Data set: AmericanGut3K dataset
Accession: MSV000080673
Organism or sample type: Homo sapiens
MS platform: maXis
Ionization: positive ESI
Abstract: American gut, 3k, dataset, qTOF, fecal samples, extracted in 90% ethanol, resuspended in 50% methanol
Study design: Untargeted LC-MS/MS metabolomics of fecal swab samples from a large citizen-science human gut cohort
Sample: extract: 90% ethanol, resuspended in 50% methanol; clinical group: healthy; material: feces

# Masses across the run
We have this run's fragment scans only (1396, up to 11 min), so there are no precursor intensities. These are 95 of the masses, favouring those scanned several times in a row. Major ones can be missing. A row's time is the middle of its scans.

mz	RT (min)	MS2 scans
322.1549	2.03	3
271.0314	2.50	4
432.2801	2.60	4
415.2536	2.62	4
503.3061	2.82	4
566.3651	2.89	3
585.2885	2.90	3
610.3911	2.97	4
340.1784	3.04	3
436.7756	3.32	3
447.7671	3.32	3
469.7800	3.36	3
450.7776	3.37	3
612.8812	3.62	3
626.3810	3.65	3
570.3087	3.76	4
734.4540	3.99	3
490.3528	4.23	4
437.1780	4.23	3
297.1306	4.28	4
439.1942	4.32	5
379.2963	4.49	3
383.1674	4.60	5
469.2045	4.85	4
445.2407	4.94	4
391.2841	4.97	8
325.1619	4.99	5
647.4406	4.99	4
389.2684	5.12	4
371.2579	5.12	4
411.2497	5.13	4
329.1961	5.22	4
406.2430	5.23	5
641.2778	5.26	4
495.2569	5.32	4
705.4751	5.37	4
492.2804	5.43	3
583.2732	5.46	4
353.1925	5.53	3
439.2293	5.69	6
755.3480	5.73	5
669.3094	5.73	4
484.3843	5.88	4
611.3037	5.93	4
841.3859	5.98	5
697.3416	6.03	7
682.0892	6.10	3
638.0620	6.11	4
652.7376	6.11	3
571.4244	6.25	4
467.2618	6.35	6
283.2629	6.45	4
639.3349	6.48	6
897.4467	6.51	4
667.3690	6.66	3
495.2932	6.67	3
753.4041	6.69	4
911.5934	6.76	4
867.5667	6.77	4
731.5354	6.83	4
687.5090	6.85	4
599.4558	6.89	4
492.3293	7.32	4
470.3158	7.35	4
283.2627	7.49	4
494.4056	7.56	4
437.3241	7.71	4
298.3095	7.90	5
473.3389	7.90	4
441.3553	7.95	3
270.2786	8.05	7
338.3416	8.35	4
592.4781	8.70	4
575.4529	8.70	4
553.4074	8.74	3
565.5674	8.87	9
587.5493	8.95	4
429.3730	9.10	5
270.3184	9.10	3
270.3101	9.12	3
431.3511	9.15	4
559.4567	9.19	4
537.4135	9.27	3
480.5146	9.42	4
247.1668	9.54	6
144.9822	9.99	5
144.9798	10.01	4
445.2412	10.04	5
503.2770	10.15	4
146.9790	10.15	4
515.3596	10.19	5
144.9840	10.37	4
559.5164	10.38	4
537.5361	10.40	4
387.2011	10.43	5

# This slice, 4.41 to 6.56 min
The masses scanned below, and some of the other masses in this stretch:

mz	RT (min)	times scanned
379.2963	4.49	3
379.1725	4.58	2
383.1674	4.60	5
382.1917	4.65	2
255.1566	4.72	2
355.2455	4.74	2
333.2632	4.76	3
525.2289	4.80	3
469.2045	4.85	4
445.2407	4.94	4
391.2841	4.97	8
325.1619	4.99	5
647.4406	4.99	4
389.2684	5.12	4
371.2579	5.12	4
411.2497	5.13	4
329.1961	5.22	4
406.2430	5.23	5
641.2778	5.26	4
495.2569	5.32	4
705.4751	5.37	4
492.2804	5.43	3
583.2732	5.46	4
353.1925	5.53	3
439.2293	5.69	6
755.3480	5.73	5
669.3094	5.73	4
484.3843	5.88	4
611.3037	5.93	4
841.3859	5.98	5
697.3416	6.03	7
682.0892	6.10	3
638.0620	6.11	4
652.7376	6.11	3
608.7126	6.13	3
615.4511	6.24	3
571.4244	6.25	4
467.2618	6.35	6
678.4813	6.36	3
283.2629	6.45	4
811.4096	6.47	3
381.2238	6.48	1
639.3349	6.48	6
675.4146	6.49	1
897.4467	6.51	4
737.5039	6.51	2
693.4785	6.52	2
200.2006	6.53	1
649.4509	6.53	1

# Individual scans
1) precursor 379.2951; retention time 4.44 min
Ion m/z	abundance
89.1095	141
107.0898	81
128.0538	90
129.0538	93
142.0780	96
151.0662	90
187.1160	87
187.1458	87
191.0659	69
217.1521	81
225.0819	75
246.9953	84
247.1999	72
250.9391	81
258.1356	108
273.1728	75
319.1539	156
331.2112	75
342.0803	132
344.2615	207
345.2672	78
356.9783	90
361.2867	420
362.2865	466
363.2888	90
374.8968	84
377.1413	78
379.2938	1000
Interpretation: Ion formula probably C22H39N2O3+. A better scan would help confirm this.

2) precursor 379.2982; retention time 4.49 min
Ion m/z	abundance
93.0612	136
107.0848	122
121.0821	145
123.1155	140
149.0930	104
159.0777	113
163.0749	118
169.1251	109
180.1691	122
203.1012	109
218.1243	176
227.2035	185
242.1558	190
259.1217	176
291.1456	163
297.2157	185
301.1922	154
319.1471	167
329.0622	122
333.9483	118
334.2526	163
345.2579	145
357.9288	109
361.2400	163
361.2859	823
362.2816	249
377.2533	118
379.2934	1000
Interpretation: Mass differences fit H2O to 361.2859. Fragments with one fitting formula: 107.0848 C8H11+. Formula: undetermined. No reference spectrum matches.

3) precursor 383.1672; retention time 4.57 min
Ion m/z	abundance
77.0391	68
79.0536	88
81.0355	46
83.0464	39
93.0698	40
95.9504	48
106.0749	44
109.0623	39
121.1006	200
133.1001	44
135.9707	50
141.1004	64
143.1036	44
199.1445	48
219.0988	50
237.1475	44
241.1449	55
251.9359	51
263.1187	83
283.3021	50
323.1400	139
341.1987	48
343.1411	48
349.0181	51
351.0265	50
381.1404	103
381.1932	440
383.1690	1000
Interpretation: Ion formula probably C17H28NaO8+. A better scan would help confirm this.

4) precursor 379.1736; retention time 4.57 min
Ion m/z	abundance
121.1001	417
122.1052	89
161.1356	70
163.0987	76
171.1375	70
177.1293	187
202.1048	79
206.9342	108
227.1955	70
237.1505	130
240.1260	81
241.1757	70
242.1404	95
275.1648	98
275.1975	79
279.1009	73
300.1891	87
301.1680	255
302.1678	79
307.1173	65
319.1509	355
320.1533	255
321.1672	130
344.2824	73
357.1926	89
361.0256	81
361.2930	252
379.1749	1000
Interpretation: Ion formula C20H27O7+; adduct and structure open. A better scan would help confirm this.

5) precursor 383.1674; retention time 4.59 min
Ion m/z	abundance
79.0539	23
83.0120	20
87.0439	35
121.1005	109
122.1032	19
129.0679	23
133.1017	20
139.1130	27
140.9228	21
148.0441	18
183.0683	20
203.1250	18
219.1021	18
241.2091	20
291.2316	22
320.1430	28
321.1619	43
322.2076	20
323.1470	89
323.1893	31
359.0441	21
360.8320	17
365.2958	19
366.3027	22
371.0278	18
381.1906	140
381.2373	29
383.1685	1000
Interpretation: Ion formula probably C17H28NaO8+.

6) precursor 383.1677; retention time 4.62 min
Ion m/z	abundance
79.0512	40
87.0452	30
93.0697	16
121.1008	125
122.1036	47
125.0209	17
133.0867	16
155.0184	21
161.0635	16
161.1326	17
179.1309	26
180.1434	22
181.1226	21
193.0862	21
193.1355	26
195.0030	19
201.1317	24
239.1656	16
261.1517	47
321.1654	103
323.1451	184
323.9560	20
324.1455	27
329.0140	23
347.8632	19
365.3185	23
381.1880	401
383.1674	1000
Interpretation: Likely formula C17H28O8 ([M+Na]+, ion C17H28NaO8+).

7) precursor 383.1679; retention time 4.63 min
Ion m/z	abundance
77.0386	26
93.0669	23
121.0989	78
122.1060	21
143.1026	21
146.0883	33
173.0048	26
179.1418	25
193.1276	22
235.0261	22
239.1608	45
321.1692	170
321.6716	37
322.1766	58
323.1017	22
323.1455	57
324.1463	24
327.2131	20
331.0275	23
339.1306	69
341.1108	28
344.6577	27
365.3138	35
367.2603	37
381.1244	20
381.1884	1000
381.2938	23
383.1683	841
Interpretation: Ion formula probably C17H28NaO8+. A better scan would help confirm this.

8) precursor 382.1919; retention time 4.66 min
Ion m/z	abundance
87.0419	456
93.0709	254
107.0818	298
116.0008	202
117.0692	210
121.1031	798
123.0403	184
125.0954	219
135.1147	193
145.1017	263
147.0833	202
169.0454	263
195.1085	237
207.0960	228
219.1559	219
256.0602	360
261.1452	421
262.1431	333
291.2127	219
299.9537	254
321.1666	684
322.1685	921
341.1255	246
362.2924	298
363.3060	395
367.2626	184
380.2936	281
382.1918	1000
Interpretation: Ion formula probably C18H30NaO7+. What was isolated is the M+1 isotope of that ion.

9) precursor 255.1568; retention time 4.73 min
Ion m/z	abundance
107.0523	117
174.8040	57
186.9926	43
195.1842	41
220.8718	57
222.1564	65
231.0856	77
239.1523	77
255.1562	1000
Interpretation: Ion formula probably C12H24NaO4+. A better scan would help confirm this.

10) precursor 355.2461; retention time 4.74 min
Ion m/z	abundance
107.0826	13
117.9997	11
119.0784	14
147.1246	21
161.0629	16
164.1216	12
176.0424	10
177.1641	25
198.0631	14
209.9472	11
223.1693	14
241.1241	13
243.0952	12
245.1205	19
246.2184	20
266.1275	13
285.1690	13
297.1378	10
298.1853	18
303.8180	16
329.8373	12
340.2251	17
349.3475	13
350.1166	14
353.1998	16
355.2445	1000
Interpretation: Ion formula probably C18H36NaO5+. This ion alone may not settle the call.

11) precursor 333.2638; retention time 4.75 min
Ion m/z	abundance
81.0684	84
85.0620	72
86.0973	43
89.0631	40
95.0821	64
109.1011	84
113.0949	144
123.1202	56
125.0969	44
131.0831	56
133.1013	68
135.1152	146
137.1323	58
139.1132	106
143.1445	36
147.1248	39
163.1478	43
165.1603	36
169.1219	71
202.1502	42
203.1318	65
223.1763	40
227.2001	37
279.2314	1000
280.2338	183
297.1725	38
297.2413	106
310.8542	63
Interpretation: Likely formula C18H36O5 ([M+H]+, ion C18H37O5+). A better scan would help confirm this. Confidence 0.72.
Possible structures for C18H36O5 [M+H]+ (probability):
  0.06 9,10,12-trihydroxyoctadecanoic acid, CCCCCCC(O)CC(O)C(O)CCCCCCCC(=O)O
  0.05 Isophloionolic acid, O=C(O)CCCCCCCC(O)C(O)CCCCCCCCO
  0.04 9,10,13-trihydroxystearic acid, CCCCCC(O)CCC(O)C(O)CCCCCCCC(=O)O
  0.85 none of these
Peak assignments:
  297.2413 C18H33O3+ loss of 2 H2O
  279.2314 C18H31O2+ loss of 3 H2O
  169.1219 C10H17O2+
  163.1478 C12H19+
  137.1323 C10H17+
  133.1013 C10H13+
  113.0949 C7H13O+
  109.1011 C8H13+

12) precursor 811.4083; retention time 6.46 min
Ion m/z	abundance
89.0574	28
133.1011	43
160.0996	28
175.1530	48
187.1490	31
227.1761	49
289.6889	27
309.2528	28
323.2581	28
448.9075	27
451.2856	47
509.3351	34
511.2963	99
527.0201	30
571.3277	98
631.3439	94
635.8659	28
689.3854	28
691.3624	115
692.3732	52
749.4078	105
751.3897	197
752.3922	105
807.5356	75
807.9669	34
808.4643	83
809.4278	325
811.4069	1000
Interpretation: Ion formula probably C39H64NaO16+. A better scan would help confirm this. Confidence 0.81.
Peak assignments:
  811.4069 precursor
  749.4078 C38H62NaO13+ loss of CH2O3
  691.3624 C35H56NaO12+ loss of C4H8O4
  631.3439 C33H52NaO10+ loss of C6H12O6
  571.3277 C26H51O13+
  323.2581 C20H35O3+
  133.1011 C10H13+

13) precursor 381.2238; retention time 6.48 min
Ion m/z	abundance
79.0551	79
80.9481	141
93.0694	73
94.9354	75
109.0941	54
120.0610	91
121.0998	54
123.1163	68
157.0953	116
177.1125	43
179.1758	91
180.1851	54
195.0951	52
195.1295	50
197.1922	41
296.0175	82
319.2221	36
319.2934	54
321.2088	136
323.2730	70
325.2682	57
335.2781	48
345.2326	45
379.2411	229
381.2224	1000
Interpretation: Ion formula C19H34NaO6+; adduct and structure open. A better scan would help confirm this.

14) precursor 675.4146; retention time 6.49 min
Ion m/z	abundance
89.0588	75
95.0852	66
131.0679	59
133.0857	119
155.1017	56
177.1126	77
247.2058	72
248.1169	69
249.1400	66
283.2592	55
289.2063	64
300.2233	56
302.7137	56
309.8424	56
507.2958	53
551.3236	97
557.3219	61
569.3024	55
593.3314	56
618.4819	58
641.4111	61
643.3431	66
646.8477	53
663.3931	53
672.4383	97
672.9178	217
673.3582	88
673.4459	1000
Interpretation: Fragments with one fitting formula: 95.0852 C7H11+, 89.0588 C4H9O2+. Formula: undetermined. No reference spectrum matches.

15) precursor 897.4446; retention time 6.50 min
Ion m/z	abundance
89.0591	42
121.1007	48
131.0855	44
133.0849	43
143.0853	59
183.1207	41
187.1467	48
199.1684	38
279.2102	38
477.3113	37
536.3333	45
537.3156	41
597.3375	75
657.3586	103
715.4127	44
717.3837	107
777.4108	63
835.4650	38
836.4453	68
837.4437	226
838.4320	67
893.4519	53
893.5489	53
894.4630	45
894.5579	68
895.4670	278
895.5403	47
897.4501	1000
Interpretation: Ion formula probably C43H70NaO18+. A better scan would help confirm this.

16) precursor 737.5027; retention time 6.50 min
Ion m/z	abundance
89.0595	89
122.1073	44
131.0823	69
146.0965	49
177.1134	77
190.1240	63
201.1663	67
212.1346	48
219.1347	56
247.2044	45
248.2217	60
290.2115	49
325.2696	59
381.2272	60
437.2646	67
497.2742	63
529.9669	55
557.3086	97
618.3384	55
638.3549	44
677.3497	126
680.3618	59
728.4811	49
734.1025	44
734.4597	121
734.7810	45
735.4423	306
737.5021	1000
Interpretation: Ion formula probably C36H74NaO13+. This ion alone may not settle the call.

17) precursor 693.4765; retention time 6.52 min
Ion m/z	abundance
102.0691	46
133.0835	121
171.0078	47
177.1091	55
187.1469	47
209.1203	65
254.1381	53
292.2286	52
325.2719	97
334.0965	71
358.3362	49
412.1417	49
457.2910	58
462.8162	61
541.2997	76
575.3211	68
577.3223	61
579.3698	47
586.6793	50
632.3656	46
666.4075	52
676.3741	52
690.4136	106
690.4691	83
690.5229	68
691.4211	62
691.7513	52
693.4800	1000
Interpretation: Ion formula probably C36H69O12+. A better scan would help confirm this.

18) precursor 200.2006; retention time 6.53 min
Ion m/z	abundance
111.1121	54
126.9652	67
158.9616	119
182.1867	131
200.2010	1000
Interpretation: Ion formula probably C12H26NO+.

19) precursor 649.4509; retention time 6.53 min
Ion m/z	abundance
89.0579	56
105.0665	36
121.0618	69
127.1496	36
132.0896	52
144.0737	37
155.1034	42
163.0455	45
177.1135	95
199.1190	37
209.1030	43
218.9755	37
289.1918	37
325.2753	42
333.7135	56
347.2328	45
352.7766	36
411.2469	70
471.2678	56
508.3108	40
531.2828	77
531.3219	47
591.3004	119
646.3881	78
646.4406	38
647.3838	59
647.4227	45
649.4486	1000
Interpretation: Ion formula probably C32H66NaO11+. A better scan would help confirm this.

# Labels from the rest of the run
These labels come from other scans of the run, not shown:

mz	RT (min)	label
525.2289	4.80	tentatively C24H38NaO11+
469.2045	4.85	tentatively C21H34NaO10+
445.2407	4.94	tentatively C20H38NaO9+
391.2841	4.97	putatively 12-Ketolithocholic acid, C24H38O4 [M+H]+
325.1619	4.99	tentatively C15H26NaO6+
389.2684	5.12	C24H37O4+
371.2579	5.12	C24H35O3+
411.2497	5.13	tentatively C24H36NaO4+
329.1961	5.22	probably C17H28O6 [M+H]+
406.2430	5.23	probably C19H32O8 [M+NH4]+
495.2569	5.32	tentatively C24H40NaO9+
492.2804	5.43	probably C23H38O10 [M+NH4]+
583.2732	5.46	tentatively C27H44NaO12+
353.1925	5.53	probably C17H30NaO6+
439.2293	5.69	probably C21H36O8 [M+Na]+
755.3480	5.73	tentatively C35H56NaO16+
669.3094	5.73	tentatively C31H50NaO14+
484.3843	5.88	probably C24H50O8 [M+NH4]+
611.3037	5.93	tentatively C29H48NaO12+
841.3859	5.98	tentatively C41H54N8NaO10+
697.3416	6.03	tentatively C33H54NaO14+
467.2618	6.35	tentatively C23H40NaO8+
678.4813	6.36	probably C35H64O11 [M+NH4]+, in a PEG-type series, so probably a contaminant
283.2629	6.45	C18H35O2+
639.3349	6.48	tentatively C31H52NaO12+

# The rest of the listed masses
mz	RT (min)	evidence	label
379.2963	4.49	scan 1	tentatively C22H39N2O3+
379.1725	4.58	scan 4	probably C20H27O7+
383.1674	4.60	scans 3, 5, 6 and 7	probably C17H28O8 [M+Na]+
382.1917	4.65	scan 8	perhaps an isotope peak of C18H30NaO7+
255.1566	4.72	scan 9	tentatively C12H24NaO4+
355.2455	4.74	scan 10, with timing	probably [M+Na]+ of the molecule that gives 333.2632 (C18H36O5)
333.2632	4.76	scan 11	probably C18H36O5 [M+H]+
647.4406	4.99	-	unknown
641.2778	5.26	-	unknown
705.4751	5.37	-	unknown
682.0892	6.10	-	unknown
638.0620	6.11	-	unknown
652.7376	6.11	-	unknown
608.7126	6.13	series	probably an ethoxylated polymer, one of a series 44.026 Da apart in neutral mass
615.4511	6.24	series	probably an ethoxylated polymer, one of a series 44.026 Da apart in neutral mass
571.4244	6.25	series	probably an ethoxylated polymer, one of a series 44.026 Da apart in neutral mass
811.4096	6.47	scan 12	tentatively C39H64NaO16+
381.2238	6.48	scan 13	probably C19H34NaO6+
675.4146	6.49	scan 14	unknown
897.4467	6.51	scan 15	tentatively C43H70NaO18+
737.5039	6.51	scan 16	tentatively C36H74NaO13+, in a PEG-type series, so probably a contaminant
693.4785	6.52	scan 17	tentatively C36H69O12+, in a PEG-type series, so probably a contaminant
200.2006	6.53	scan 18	tentatively C12H26NO+
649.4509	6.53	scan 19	tentatively C32H66NaO11+, in a PEG-type series, so probably a contaminant

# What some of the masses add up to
- At 4.76 min, 2 masses probably come from one molecule, C18H36O5: 333.2632 [M+H]+ and 355.2455 [M+Na]+.